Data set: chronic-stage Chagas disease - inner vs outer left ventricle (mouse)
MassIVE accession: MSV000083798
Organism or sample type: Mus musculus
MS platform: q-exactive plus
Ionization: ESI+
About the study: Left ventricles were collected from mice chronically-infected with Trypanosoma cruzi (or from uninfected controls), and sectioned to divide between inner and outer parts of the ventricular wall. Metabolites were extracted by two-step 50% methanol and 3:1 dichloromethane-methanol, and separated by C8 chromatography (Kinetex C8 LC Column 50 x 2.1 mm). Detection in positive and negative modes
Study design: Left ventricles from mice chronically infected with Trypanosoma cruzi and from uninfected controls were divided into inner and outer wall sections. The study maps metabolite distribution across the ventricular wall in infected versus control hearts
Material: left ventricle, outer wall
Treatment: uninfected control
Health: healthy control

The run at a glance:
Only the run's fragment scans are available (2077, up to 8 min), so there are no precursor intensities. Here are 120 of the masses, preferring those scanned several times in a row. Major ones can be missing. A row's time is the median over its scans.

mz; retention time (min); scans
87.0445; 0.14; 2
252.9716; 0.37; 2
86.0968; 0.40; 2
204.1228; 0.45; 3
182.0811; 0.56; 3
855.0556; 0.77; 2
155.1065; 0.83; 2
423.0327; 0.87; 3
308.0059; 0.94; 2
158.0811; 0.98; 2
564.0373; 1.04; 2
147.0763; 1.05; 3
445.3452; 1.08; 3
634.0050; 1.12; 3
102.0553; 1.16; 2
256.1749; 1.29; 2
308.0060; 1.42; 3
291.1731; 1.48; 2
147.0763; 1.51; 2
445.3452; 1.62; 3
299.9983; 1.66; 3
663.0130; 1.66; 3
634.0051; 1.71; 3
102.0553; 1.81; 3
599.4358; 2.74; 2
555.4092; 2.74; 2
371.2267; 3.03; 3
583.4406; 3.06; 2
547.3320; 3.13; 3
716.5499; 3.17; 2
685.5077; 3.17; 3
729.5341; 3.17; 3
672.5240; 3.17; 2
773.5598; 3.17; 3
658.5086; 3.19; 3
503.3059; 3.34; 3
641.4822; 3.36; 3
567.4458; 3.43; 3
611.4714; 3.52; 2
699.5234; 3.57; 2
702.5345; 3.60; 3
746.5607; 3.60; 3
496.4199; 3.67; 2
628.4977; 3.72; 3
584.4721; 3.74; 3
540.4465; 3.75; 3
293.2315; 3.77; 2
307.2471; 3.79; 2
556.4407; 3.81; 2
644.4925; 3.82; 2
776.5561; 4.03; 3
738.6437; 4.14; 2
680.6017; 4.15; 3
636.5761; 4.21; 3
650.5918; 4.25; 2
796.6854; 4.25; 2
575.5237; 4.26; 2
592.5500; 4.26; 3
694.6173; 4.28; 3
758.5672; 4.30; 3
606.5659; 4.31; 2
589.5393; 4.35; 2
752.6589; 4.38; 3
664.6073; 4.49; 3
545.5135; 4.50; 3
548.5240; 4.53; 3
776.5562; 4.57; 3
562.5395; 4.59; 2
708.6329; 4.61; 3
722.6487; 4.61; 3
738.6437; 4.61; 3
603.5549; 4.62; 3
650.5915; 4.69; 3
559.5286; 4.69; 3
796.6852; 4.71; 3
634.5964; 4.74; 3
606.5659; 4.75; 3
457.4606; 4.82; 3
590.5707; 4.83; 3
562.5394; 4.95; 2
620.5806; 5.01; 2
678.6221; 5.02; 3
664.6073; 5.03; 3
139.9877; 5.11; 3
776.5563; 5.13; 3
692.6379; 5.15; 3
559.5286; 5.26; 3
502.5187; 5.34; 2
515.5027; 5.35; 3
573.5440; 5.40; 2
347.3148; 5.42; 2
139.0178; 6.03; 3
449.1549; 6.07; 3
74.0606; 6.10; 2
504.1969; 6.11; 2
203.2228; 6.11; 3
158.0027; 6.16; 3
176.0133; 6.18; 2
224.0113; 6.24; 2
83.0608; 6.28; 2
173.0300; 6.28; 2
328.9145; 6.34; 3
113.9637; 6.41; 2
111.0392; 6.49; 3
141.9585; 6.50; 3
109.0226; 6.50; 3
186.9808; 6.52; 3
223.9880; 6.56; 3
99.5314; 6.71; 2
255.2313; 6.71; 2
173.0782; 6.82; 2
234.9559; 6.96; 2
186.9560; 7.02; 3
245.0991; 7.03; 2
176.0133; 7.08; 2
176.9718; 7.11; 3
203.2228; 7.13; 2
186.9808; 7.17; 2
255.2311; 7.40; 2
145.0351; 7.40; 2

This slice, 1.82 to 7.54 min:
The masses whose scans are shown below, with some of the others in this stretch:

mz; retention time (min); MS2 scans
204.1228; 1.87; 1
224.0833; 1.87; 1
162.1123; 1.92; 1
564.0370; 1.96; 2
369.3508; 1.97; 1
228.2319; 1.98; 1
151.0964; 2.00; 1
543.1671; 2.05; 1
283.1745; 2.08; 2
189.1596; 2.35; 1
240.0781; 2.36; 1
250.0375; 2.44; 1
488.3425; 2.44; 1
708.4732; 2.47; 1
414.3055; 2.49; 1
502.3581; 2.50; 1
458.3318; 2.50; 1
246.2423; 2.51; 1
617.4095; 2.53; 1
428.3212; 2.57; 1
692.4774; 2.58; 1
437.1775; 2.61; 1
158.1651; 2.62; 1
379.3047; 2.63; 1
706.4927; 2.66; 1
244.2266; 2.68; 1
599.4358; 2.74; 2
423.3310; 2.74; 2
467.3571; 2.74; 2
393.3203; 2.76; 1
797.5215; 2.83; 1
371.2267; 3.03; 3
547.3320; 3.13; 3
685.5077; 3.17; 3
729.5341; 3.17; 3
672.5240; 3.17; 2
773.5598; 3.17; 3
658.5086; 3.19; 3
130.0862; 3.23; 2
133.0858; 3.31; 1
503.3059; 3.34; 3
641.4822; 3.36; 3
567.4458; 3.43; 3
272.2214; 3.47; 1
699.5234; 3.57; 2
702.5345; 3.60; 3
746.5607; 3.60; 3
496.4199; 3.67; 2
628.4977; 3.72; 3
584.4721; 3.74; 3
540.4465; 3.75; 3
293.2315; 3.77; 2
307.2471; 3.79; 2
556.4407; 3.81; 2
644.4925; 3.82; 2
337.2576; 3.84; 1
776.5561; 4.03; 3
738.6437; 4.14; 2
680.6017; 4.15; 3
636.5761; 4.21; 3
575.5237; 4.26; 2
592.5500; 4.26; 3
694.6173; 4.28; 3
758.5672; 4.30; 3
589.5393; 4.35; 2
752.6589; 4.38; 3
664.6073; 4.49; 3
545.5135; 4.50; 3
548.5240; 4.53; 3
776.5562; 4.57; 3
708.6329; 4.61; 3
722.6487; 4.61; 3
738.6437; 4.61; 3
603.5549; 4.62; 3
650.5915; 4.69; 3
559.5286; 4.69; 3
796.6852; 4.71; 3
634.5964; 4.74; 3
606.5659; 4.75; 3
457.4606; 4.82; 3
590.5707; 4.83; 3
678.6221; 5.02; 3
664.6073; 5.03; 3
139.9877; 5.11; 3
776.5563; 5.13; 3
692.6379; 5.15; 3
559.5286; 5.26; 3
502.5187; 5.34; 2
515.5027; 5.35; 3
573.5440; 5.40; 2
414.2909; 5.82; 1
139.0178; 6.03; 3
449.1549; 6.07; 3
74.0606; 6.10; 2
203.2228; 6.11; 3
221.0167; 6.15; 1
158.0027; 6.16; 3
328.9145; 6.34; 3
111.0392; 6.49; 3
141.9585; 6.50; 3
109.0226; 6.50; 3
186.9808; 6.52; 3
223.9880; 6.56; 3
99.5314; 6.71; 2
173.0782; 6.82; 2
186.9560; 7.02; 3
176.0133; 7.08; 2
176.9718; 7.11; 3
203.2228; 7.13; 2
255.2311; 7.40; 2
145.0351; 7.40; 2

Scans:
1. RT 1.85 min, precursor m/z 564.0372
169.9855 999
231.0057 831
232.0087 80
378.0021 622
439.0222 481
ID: Formula only (level 4): C19H10FN7O13, [M+H]+.
Peak formulas, by exact mass:
  m/z 231.0057 C7H4FN2O6+

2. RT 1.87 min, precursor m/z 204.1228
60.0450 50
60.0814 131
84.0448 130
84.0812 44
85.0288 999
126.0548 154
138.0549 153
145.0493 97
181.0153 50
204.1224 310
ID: Composition C9H18NO4+; not identified further. (p = 1.00). Likely class: Fatty Acyls.
Peak formulas, by exact mass:
  m/z 204.1224 C9H18NO4+ (precursor)
  m/z 145.0493 C6H9O4+
  m/z 138.0549 C7H8NO2+
  m/z 126.0548 C6H8NO2+
  m/z 85.0288 C4H5O2+
  m/z 84.0812 C5H10N+
  m/z 84.0448 C4H6NO+
  m/z 60.0814 C3H10N+
  m/z 60.0450 C2H6NO+

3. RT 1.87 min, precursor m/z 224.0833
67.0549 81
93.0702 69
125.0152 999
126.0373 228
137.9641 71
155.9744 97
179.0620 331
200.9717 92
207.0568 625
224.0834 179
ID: Composition C12H15ClNO+; not identified further. (p = 1.00). Likely class: Benzene and substituted derivatives.
Peak formulas, by exact mass:
  m/z 224.0834 C12H15ClNO+ (precursor)
  m/z 207.0568 C12H12ClO+
  m/z 179.0620 C11H12Cl+
  m/z 125.0152 C7H6Cl+
  m/z 93.0702 C7H9+
  m/z 67.0549 C5H7+

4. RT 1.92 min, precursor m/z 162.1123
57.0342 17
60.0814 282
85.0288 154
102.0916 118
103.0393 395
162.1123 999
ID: Composition C7H16NO3+; not identified further. (p = 1.00).
Peak formulas, by exact mass:
  m/z 162.1123 C7H16NO3+ (precursor)
  m/z 103.0393 C4H7O3+
  m/z 102.0916 C5H12NO+
  m/z 85.0288 C4H5O2+
  m/z 60.0814 C3H10N+
  m/z 57.0342 C3H5O+

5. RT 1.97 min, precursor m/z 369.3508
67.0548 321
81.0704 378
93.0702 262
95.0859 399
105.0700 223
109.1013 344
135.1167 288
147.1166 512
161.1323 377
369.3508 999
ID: Composition C27H45+; not identified further. (p = 1.00). Likely class: Steroids and steroid derivatives.
Peak formulas, by exact mass:
  m/z 369.3508 C27H45+ (precursor)
  m/z 161.1323 C12H17+
  m/z 147.1166 C11H15+
  m/z 135.1167 C10H15+
  m/z 109.1013 C8H13+
  m/z 105.0700 C8H9+
  m/z 95.0859 C7H11+
  m/z 93.0702 C7H9+
  m/z 81.0704 C6H9+
  m/z 67.0548 C5H7+

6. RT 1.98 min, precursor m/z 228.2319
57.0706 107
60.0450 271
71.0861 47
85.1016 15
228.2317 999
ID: Likely formula C14H29NO ([M+H]+, ion C14H30NO+). (p = 0.93).
Candidates for C14H29NO [M+H]+, with the chance of each:
  N-dodecylacetamide, CCCCCCCCCCCCNC(C)=O (0.32)
  not listed (0.68)
Peak formulas, by exact mass:
  m/z 228.2317 C14H30NO+ (precursor)
  m/z 85.1016 C6H13+
  m/z 71.0861 C5H11+
  m/z 60.0450 C2H6NO+
  m/z 57.0706 C4H9+

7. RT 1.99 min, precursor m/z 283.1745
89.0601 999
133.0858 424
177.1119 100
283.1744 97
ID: [M+H]+ of Hexaethylene glycol (C12H26O7); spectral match. OCCOCCOCCOCCOCCOCCO Regioisomers cannot be ruled out by MS2. Compound class: Organooxygen compounds.
Peak formulas, by exact mass:
  m/z 283.1744 C12H27O7+ (precursor)
  m/z 89.0601 C4H9O2+

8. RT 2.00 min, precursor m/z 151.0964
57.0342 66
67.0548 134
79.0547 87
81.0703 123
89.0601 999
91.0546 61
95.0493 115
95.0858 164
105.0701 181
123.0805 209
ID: Likely formula C6H14O4 ([M+H]+, ion C6H15O4+). (p = 1.00). Likely class: Organooxygen compounds.
Candidates for C6H14O4 [M+H]+, with the chance of each:
  Triethylene glycol, OCCOCCOCCO (0.62)
  not listed (0.38)
Peak formulas, by exact mass:
  m/z 89.0601 C4H9O2+
  m/z 79.0547 C6H7+
  m/z 67.0548 C5H7+
  m/z 57.0342 C3H5O+

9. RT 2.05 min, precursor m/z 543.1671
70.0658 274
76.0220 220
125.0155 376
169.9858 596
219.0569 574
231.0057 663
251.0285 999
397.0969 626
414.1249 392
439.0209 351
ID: Neutral losses: C5H7NO3 to 414.1249. Small ions: 70.0658 C4H8N+.

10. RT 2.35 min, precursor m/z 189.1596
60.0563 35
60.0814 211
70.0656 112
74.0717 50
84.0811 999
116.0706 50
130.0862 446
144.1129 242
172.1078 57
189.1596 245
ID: Level 3: C9H20N2O2 | [M+H]+ | Nepsilon,nepsilon,nepsilon-trimethyllysine or isomer | C[N+](C)(C)CCCCC(N)C(=O)[O-]. (Carboxylic acids and derivatives).
Peak formulas, by exact mass:
  m/z 189.1596 C9H21N2O2+ (precursor)
  m/z 130.0862 C6H12NO2+
  m/z 84.0811 C5H10N+
  m/z 60.0814 C3H10N+

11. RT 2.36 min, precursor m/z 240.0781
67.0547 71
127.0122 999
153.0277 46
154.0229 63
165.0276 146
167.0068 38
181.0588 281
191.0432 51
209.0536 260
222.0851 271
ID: Best ion formula, uncertain: C12H15ClNO2+. The call may need more than this one scan. Some main peaks are unassigned, so the spectrum may be mixed.

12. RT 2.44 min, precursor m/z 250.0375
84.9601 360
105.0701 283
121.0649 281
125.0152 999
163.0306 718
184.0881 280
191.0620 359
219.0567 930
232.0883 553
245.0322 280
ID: Small ions: 121.0649 C8H9O+, 105.0701 C8H9+.

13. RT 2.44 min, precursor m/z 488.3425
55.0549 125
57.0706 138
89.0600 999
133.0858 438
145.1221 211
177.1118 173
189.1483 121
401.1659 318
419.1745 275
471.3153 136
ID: Likely formula C22H46O10 ([M+NH4]+, ion C22H50NO10+). (p = 0.98). Likely class: Organooxygen compounds.
Candidates for C22H46O10 [M+NH4]+, with the chance of each:
  CCCCOCCOCCOCCOCCOCCOCCOCCOCCOCCO (0.49)
  not listed (0.51)
Peak formulas, by exact mass:
  m/z 471.3153 C22H47O10+
  m/z 189.1483 C10H21O3+
  m/z 145.1221 C8H17O2+
  m/z 89.0600 C4H9O2+
  m/z 57.0706 C4H9+
  m/z 55.0549 C4H7+

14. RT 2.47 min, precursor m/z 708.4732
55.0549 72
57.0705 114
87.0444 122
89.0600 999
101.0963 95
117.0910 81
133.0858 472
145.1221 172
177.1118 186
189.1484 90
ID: Likely formula C32H66O15 ([M+NH4]+, ion C32H70NO15+). (p = 0.98). Likely class: Organooxygen compounds.
Candidates for C32H66O15 [M+NH4]+, with the chance of each:
  CCCCOCCOCCOCCOCCOCCOCCOCCOCCOCCOCCOCCOCCOCCOCCO (0.44)
  CCCCC(O)COCCOCCOCCOCCOCCOCCOCCOCCOCCOCCOCCOCCOCCO (in silico) (0.03)
  not listed (0.53)
Peak formulas, by exact mass:
  m/z 189.1484 C10H21O3+
  m/z 145.1221 C8H17O2+
  m/z 117.0910 C6H13O2+
  m/z 101.0963 C6H13O+
  m/z 89.0600 C4H9O2+
  m/z 87.0444 C4H7O2+
  m/z 57.0705 C4H9+
  m/z 55.0549 C4H7+

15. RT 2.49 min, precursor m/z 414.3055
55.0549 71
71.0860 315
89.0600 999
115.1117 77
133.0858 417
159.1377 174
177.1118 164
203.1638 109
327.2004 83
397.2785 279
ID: Likely formula C19H40O8 ([M+NH4]+, ion C19H44NO8+). (p = 0.95). Likely class: Organooxygen compounds.
Candidates for C19H40O8 [M+NH4]+, with the chance of each:
  CCCCOCC(C)OCCOCCOCCOCCOCCOCCO (in silico) (0.09)
  CCCCOCCCOCCOCCOCCOCCOCCOCCO (in silico) (0.07)
  not listed (0.84)
Peak formulas, by exact mass:
  m/z 397.2785 C19H41O8+
  m/z 327.2004 C14H31O8+
  m/z 203.1638 C11H23O3+
  m/z 159.1377 C9H19O2+
  m/z 115.1117 C7H15O+
  m/z 89.0600 C4H9O2+
  m/z 71.0860 C5H11+
  m/z 55.0549 C4H7+

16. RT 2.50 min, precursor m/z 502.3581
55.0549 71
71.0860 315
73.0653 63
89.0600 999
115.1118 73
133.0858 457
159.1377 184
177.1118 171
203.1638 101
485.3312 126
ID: Likely formula C23H48O10 ([M+NH4]+, ion C23H52NO10+). (p = 0.99). Likely class: Organooxygen compounds.
Candidates for C23H48O10 [M+NH4]+, with the chance of each:
  CCCCCOCCOCCOCCOCCOCCOCCOCCOCCOCCO (0.34)
  CC(C)CCOCCOCCOCCOCCOCCOCCOCCOCCOCCO (0.15)
  CCC(C)COCCOCCOCCOCCOCCOCCOCCOCCOCCO (0.11)
  not listed (0.40)
Peak formulas, by exact mass:
  m/z 485.3312 C23H49O10+
  m/z 203.1638 C11H23O3+
  m/z 159.1377 C9H19O2+
  m/z 115.1118 C7H15O+
  m/z 89.0600 C4H9O2+
  m/z 73.0653 C4H9O+
  m/z 71.0860 C5H11+
  m/z 55.0549 C4H7+

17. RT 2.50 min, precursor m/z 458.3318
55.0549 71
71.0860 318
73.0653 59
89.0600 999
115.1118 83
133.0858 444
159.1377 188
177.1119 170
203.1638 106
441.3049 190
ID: Likely formula C21H44O9 ([M+NH4]+, ion C21H48NO9+). (p = 0.96). Likely class: Organooxygen compounds.
Candidates for C21H44O9 [M+NH4]+, with the chance of each:
  CCCCOCC(C)OCCOCCOCCOCCOCCOCCOCCO (in silico) (0.10)
  CCCCCOCCOCCOCCOCCOCCOCCOCCOCCO (0.10)
  CCC(C)COCCOCCOCCOCCOCCOCCOCCOCCO (0.06)
  CC(C)CCOCCOCCOCCOCCOCCOCCOCCOCCO (0.05)
  not listed (0.69)
Peak formulas, by exact mass:
  m/z 441.3049 C21H45O9+
  m/z 203.1638 C11H23O3+
  m/z 159.1377 C9H19O2+
  m/z 115.1118 C7H15O+
  m/z 89.0600 C4H9O2+
  m/z 73.0653 C4H9O+
  m/z 71.0860 C5H11+
  m/z 55.0549 C4H7+

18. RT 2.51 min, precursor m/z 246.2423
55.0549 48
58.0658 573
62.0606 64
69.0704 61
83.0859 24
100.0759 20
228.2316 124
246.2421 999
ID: Likely formula C14H31NO2 ([M+H]+, ion C14H32NO2+). (p = 0.77).
Candidates for C14H31NO2 [M+H]+, with the chance of each:
  2-hydroxy-N,N-dimethyldodecan-1-amine oxide, CCCCCCCCCCC(O)C[N+](C)(C)[O-] (0.21)
  not listed (0.79)
Peak formulas, by exact mass:
  m/z 246.2421 C14H32NO2+ (precursor)
  m/z 228.2316 C14H30NO+
  m/z 83.0859 C6H11+
  m/z 69.0704 C5H9+
  m/z 62.0606 C2H8NO+
  m/z 58.0658 C3H8N+
  m/z 55.0549 C4H7+

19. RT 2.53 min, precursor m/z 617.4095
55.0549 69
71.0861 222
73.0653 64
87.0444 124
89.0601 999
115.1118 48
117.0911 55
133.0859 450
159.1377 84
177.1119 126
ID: Composition C29H61O13+; not identified further. (p = 0.96). Likely class: Organooxygen compounds.
Peak formulas, by exact mass:
  m/z 159.1377 C9H19O2+
  m/z 117.0911 C6H13O2+
  m/z 115.1118 C7H15O+
  m/z 89.0601 C4H9O2+
  m/z 87.0444 C4H7O2+
  m/z 73.0653 C4H9O+
  m/z 71.0861 C5H11+
  m/z 55.0549 C4H7+

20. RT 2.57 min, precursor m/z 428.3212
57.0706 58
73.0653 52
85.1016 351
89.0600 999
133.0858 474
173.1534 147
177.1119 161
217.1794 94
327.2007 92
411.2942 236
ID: Likely formula C20H42O8 ([M+NH4]+, ion C20H46NO8+). (p = 0.99). Likely class: Organooxygen compounds.
Candidates for C20H42O8 [M+NH4]+, with the chance of each:
  CCCCCCOCCOCCOCCOCCOCCOCCOCCO (0.47)
  CCC(C)CCOCCOCCOCCOCCOCCOCCOCCO (0.12)
  not listed (0.41)
Peak formulas, by exact mass:
  m/z 411.2942 C20H43O8+
  m/z 327.2007 C14H31O8+
  m/z 217.1794 C12H25O3+
  m/z 173.1534 C10H21O2+
  m/z 89.0600 C4H9O2+
  m/z 85.1016 C6H13+
  m/z 73.0653 C4H9O+
  m/z 57.0706 C4H9+

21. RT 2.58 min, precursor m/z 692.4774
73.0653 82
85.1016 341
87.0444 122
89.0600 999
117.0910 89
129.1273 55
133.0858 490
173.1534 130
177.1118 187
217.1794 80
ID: Likely formula C32H66O14 ([M+NH4]+, ion C32H70NO14+). (p = 0.93). Likely class: Organooxygen compounds.
Candidates for C32H66O14 [M+NH4]+, with the chance of each:
  CCCCCCOCCOCCOCCOCCOCCOCCOCCOCCOCCOCCOCCOCCOCCO (in silico) (0.16)
  not listed (0.84)
Peak formulas, by exact mass:
  m/z 217.1794 C12H25O3+
  m/z 173.1534 C10H21O2+
  m/z 129.1273 C8H17O+
  m/z 117.0910 C6H13O2+
  m/z 89.0600 C4H9O2+
  m/z 87.0444 C4H7O2+
  m/z 85.1016 C6H13+
  m/z 73.0653 C4H9O+

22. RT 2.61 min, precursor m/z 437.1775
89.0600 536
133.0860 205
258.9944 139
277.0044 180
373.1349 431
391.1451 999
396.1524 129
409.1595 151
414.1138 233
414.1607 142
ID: Small ions: 89.0600 C4H9O2+.

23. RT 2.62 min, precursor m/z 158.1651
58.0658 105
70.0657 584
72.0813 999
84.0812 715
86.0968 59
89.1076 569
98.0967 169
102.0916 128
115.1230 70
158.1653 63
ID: Likely formula C8H19N3 ([M+H]+, ion C8H20N3+). (p = 0.96). Likely class: Organonitrogen compounds.
Candidates for C8H19N3 [M+H]+, with the chance of each:
  NCC=CCNCCCCN (in silico) (0.15)
  CNCCCNCC=CCN (in silico) (0.03)
  not listed (0.82)
Peak formulas, by exact mass:
  m/z 158.1653 C8H20N3+ (precursor)
  m/z 115.1230 C6H15N2+
  m/z 98.0967 C6H12N+
  m/z 89.1076 C4H13N2+
  m/z 86.0968 C5H12N+
  m/z 84.0812 C5H10N+
  m/z 72.0813 C4H10N+
  m/z 70.0657 C4H8N+
  m/z 58.0658 C3H8N+

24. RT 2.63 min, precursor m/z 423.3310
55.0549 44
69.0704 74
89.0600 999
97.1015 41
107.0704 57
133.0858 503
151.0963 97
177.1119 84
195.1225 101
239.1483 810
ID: Likely formula C22H46O7 ([M+H]+, ion C22H47O7+). (p = 0.96).
Candidates for C22H46O7 [M+H]+, with the chance of each:
  OCCCCCCCCCCCCOCCOCCOCCOCCOCCO (0.28)
  not listed (0.72)
Peak formulas, by exact mass:
  m/z 239.1483 C10H23O6+
  m/z 195.1225 C8H19O5+
  m/z 151.0963 C6H15O4+
  m/z 107.0704 C4H11O3+
  m/z 97.1015 C7H13+
  m/z 89.0600 C4H9O2+
  m/z 69.0704 C5H9+
  m/z 55.0549 C4H7+

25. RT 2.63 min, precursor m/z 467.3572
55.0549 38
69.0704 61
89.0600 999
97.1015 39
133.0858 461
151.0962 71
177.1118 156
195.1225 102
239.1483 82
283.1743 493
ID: Likely formula C24H50O8 ([M+H]+, ion C24H51O8+). (p = 0.94).
Candidates for C24H50O8 [M+H]+, with the chance of each:
  OCCCCCCCCCCCCOCCOCCOCCOCCOCCOCCO (0.27)
  CCCCCCCCCCC(O)COCCOCCOCCOCCOCCOCCO (0.06)
  CCCCCCCCCCCC(O)OCCOCCOCCOCCOCCOCCO (in silico) (0.06)
  not listed (0.61)
Peak formulas, by exact mass:
  m/z 283.1743 C12H27O7+
  m/z 239.1483 C10H23O6+
  m/z 195.1225 C8H19O5+
  m/z 151.0962 C6H15O4+
  m/z 89.0600 C4H9O2+
  m/z 69.0704 C5H9+

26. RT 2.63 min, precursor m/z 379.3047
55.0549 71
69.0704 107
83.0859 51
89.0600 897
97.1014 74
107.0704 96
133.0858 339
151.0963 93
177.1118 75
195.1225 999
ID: Likely formula C20H42O6 ([M+H]+, ion C20H43O6+). (p = 0.99).
Candidates for C20H42O6 [M+H]+, with the chance of each:
  OCCCCCCCCCCCCOCCOCCOCCOCCO (0.24)
  not listed (0.76)
Peak formulas, by exact mass:
  m/z 195.1225 C8H19O5+
  m/z 151.0963 C6H15O4+
  m/z 107.0704 C4H11O3+
  m/z 97.1014 C7H13+
  m/z 89.0600 C4H9O2+
  m/z 83.0859 C6H11+
  m/z 69.0704 C5H9+
  m/z 55.0549 C4H7+

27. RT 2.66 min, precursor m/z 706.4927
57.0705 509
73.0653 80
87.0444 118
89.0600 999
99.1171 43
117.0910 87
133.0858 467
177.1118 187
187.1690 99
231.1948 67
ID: Likely formula C33H68O14 ([M+NH4]+, ion C33H72NO14+). (p = 0.93). Likely class: Organooxygen compounds.
Candidates for C33H68O14 [M+NH4]+, with the chance of each:
  CCCCCCCOCCOCCOCCOCCOCCOCCOCCOCCOCCOCCOCCOCCOCCO (in silico) (0.19)
  not listed (0.81)
Peak formulas, by exact mass:
  m/z 231.1948 C13H27O3+
  m/z 187.1690 C11H23O2+
  m/z 117.0910 C6H13O2+
  m/z 99.1171 C7H15+
  m/z 89.0600 C4H9O2+
  m/z 87.0444 C4H7O2+
  m/z 73.0653 C4H9O+
  m/z 57.0705 C4H9+

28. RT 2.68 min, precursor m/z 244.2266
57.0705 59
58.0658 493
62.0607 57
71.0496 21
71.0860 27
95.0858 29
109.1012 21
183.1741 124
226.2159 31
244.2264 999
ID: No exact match. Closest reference: Lauric isopropanolamide, CCCCCCCCCCCC(=O)NCC(C)O ([M+H]+ 258.2428), shifted by -14.0157 (-CH2). Formula C14H29NO2, [M+H]+. Reads as one CH2 fewer (demethylated form or lower homolog). The formula is firmer than the structure.
Peak formulas, by exact mass:
  m/z 244.2264 C14H30NO2+ (precursor)
  m/z 183.1741 C12H23O+
  m/z 109.1012 C8H13+
  m/z 95.0858 C7H11+
  m/z 71.0860 C5H11+
  m/z 62.0607 C2H8NO+
  m/z 58.0658 C3H8N+
  m/z 57.0705 C4H9+

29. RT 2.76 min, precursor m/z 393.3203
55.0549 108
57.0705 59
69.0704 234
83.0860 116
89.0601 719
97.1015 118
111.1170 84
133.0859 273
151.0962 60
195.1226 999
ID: Likely formula C21H44O6 ([M+H]+, ion C21H45O6+). (p = 0.99).
Peak formulas, by exact mass:
  m/z 195.1226 C8H19O5+
  m/z 151.0962 C6H15O4+
  m/z 111.1170 C8H15+
  m/z 97.1015 C7H13+
  m/z 83.0860 C6H11+
  m/z 69.0704 C5H9+
  m/z 57.0705 C4H9+
  m/z 55.0549 C4H7+

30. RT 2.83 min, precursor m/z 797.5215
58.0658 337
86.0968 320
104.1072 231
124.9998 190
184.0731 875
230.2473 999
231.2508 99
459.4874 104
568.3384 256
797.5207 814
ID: Small ions: 104.1072 C5H14NO+, 86.0968 C5H12N+, 58.0658 C3H8N+.

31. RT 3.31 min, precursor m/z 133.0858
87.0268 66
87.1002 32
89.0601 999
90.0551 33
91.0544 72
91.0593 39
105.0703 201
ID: Composition C6H13O3+; not identified further. May be an in-source fragment. (p = 0.99).
Peak formulas, by exact mass:
  m/z 89.0601 C4H9O2+

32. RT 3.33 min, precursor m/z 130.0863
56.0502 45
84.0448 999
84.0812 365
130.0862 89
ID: Likely formula C6H11NO2 ([M+H]+, ion C6H12NO2+). (p = 0.97). Likely class: Carboxylic acids and derivatives.
Candidates for C6H11NO2 [M+H]+, with the chance of each:
  Pipecolic acid, O=C(O)C1CCCCN1 (0.38)
  not listed (0.62)
Peak formulas, by exact mass:
  m/z 130.0862 C6H12NO2+ (precursor)
  m/z 84.0812 C5H10N+
  m/z 84.0448 C4H6NO+
  m/z 56.0502 C3H6N+

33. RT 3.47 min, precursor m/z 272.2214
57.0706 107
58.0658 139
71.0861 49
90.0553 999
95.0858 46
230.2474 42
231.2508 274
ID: Level 3: C15H29NO3 | [M+H]+ | N-Dodecanoyl-N-methylglycine or isomer | CCCCCCCCCCCC(=O)N(C)CC(=O)O The spectrum does not separate it from CCCCCCCCCCCC(=O)NC(C)C(=O)O. Belongs to Organic acids and derivatives > Carboxylic acids and derivatives.
Peak formulas, by exact mass:
  m/z 95.0858 C7H11+
  m/z 90.0553 C3H8NO2+
  m/z 71.0861 C5H11+
  m/z 57.0706 C4H9+

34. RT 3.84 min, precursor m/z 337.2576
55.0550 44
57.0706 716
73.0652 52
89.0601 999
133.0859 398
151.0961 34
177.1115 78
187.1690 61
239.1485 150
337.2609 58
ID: Likely formula C17H36O6 ([M+H]+, ion C17H37O6+). (p = 0.99). Likely class: Organooxygen compounds.
Candidates for C17H36O6 [M+H]+, with the chance of each:
  2-[2-[2-[2-(2-heptoxyethoxy)ethoxy]ethoxy]ethoxy]ethanol, CCCCCCCOCCOCCOCCOCCOCCO (0.48)
  CCC(C)CCCOCCOCCOCCOCCOCCO (0.03)
  not listed (0.49)
Peak formulas, by exact mass:
  m/z 337.2609 C17H37O6+ (precursor)
  m/z 239.1485 C10H23O6+
  m/z 187.1690 C11H23O2+
  m/z 89.0601 C4H9O2+
  m/z 73.0652 C4H9O+
  m/z 57.0706 C4H9+
  m/z 55.0550 C4H7+

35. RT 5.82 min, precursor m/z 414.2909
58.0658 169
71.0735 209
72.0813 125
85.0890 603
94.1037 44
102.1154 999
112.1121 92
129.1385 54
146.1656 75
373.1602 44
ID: Small ions: 146.1656 C7H20N3+, 129.1385 C7H17N2+, 112.1121 C7H14N+, 72.0813 C4H10N+, 58.0658 C3H8N+. Tentative formulas, best first: C28H36N3+ 0.16.

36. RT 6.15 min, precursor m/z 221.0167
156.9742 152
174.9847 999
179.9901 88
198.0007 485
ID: Reads as inorganic or metal-containing ion. (p = 0.80)

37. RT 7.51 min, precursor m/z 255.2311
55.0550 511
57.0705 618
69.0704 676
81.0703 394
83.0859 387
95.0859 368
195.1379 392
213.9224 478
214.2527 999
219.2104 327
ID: Composition C16H31O2+; not identified further. (p = 1.00).
Peak formulas, by exact mass:
  m/z 219.2104 C16H27+
  m/z 95.0859 C7H11+
  m/z 83.0859 C6H11+
  m/z 81.0703 C6H9+
  m/z 69.0704 C5H9+
  m/z 57.0705 C4H9+
  m/z 55.0550 C4H7+

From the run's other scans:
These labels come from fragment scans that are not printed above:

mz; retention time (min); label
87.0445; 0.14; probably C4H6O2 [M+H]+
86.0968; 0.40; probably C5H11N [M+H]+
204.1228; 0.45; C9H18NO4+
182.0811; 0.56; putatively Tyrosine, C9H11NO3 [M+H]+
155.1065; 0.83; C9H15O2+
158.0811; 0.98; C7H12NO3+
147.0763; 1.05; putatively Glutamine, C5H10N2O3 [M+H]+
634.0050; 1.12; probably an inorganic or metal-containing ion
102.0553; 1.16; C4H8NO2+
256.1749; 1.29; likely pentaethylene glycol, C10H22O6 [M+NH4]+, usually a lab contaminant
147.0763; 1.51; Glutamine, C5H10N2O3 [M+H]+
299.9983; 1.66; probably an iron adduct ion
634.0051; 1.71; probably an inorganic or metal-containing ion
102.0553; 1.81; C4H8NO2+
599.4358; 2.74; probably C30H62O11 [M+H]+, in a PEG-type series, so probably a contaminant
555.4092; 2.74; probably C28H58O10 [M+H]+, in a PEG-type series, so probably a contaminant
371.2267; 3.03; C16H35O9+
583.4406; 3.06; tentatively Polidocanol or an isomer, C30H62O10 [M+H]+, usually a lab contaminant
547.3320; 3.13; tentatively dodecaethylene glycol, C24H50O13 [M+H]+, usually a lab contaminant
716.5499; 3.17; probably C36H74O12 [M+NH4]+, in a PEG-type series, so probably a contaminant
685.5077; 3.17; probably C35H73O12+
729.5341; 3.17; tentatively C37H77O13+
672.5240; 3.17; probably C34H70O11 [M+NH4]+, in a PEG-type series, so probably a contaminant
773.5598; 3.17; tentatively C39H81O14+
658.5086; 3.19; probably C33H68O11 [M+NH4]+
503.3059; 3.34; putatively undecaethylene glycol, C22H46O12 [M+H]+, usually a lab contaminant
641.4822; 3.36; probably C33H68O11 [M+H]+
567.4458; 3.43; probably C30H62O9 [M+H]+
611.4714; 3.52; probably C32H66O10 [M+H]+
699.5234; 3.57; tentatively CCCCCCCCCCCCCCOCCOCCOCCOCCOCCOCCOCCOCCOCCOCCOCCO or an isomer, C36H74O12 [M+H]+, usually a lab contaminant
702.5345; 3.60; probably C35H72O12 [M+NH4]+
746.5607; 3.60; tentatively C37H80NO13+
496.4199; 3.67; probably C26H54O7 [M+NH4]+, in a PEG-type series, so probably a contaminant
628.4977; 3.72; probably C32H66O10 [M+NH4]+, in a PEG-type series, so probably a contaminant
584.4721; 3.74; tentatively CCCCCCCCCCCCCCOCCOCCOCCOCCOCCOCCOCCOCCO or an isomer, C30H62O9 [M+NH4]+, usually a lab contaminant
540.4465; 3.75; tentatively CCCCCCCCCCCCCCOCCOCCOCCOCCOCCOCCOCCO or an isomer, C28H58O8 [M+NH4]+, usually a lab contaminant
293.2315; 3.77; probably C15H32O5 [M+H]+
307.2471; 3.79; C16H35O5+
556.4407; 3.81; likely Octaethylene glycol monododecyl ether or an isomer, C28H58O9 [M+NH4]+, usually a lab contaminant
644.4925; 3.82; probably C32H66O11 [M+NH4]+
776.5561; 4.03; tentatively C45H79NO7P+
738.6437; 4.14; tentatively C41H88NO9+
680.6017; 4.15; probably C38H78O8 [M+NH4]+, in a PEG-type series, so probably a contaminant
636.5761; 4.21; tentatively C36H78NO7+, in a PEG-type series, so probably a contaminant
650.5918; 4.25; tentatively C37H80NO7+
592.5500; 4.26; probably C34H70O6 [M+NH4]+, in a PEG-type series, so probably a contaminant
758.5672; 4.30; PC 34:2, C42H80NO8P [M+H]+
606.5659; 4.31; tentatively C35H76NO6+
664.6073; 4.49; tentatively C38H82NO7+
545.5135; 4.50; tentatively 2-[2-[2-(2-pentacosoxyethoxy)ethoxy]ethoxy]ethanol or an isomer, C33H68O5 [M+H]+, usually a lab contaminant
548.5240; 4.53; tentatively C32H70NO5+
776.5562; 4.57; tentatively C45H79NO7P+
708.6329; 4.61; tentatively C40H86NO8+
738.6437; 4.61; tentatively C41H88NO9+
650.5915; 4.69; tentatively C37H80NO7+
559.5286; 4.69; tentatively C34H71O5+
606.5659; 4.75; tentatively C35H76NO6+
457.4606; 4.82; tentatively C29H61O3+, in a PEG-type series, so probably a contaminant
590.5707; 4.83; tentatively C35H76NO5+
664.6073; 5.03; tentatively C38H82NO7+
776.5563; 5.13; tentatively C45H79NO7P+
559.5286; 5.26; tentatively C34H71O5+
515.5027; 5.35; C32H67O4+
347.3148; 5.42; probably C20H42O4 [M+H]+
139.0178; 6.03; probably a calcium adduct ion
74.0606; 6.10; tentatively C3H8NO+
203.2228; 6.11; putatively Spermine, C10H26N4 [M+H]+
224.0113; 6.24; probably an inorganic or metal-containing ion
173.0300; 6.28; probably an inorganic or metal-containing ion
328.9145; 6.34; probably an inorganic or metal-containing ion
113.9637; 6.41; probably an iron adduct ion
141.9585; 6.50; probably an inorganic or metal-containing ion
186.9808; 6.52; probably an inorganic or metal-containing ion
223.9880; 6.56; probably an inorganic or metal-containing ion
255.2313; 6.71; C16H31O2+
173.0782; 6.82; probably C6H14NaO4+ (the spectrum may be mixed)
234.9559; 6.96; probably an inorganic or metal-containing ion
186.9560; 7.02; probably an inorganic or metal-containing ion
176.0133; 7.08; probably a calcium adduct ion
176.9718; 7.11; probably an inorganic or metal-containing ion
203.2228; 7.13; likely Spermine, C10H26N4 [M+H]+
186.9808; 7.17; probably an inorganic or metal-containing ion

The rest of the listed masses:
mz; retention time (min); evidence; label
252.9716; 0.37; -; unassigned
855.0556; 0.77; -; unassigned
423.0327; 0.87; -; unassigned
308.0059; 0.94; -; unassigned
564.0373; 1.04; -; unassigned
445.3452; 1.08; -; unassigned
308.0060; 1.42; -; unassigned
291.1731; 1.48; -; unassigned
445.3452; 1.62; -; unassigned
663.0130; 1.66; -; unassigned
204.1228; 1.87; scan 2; C9H18NO4+
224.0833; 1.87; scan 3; C12H15ClNO+
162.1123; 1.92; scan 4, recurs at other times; C7H16NO3+ (perhaps background, or a peak's tail)
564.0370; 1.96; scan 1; probably C19H10FN7O13 [M+H]+
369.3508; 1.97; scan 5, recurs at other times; C27H45+ (perhaps background, or a peak's tail)
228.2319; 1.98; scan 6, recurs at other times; probably C14H29NO [M+H]+ (perhaps background, or a peak's tail)
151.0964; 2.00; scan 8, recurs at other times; probably C6H14O4 [M+H]+ (perhaps background, or a peak's tail)
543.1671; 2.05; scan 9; unassigned
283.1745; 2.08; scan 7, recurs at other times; putatively Hexaethylene glycol, C12H26O7 [M+H]+, usually a lab contaminant (perhaps background, or a peak's tail)
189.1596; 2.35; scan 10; tentatively Nepsilon,nepsilon,nepsilon-trimethyllysine or an isomer, C9H20N2O2 [M+H]+
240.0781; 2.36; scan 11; tentatively C12H15ClNO2+ (the spectrum may be mixed)
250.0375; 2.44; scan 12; unassigned
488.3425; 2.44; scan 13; probably C22H46O10 [M+NH4]+
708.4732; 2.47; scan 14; probably C32H66O15 [M+NH4]+
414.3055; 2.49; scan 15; probably C19H40O8 [M+NH4]+, in a PEG-type series, so probably a contaminant
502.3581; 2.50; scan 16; probably C23H48O10 [M+NH4]+, in a PEG-type series, so probably a contaminant
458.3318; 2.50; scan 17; probably C21H44O9 [M+NH4]+, in a PEG-type series, so probably a contaminant
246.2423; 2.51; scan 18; probably C14H31NO2 [M+H]+
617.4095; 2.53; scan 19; C29H61O13+
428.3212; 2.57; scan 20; probably C20H42O8 [M+NH4]+
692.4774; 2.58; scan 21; probably C32H66O14 [M+NH4]+, in a PEG-type series, so probably a contaminant
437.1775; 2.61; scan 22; unassigned
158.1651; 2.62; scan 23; probably C8H19N3 [M+H]+
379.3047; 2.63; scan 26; probably C20H42O6 [M+H]+, in a PEG-type series, so probably a contaminant
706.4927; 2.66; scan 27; probably C33H68O14 [M+NH4]+, in a PEG-type series, so probably a contaminant
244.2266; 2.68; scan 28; probably C14H29NO2 [M+H]+
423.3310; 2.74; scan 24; probably C22H46O7 [M+H]+, in a PEG-type series, so probably a contaminant
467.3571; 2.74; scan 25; probably C24H50O8 [M+H]+, in a PEG-type series, so probably a contaminant
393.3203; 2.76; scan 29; probably C21H44O6 [M+H]+, in a PEG-type series, so probably a contaminant
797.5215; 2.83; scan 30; unassigned
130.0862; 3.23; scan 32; probably C6H11NO2 [M+H]+
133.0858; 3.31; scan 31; C6H13O3+
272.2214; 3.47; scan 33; tentatively N-Dodecanoyl-N-methylglycine or an isomer, C15H29NO3 [M+H]+, usually a lab contaminant
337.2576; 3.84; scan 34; probably C17H36O6 [M+H]+
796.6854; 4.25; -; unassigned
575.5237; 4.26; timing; probably [M+H]+ of the molecule that gives 592.5500 (C34H70O6), in a PEG-type series, so probably a contaminant
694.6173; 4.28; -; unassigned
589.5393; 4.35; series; likely a PEG-type polymer or detergent, in a series 44.026 Da apart in neutral mass
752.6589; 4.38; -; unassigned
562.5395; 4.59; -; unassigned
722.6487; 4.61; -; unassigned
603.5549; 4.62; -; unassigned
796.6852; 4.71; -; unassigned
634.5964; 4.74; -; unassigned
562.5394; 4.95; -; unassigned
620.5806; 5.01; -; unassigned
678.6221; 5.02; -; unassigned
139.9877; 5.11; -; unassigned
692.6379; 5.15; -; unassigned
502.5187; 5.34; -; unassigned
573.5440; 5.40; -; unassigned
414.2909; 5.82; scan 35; unassigned
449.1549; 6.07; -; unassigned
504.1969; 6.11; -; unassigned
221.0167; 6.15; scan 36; probably an inorganic or metal-containing ion
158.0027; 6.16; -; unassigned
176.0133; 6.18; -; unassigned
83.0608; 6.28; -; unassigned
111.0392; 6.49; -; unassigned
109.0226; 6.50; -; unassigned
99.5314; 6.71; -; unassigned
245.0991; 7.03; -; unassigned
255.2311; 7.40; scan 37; C16H31O2+
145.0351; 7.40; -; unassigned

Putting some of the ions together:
- At 4.26 min, 2 masses probably come from one molecule, C34H70O6, in a PEG-type series, so probably a contaminant: 592.5500 [M+NH4]+ and 575.5237 [M+H]+.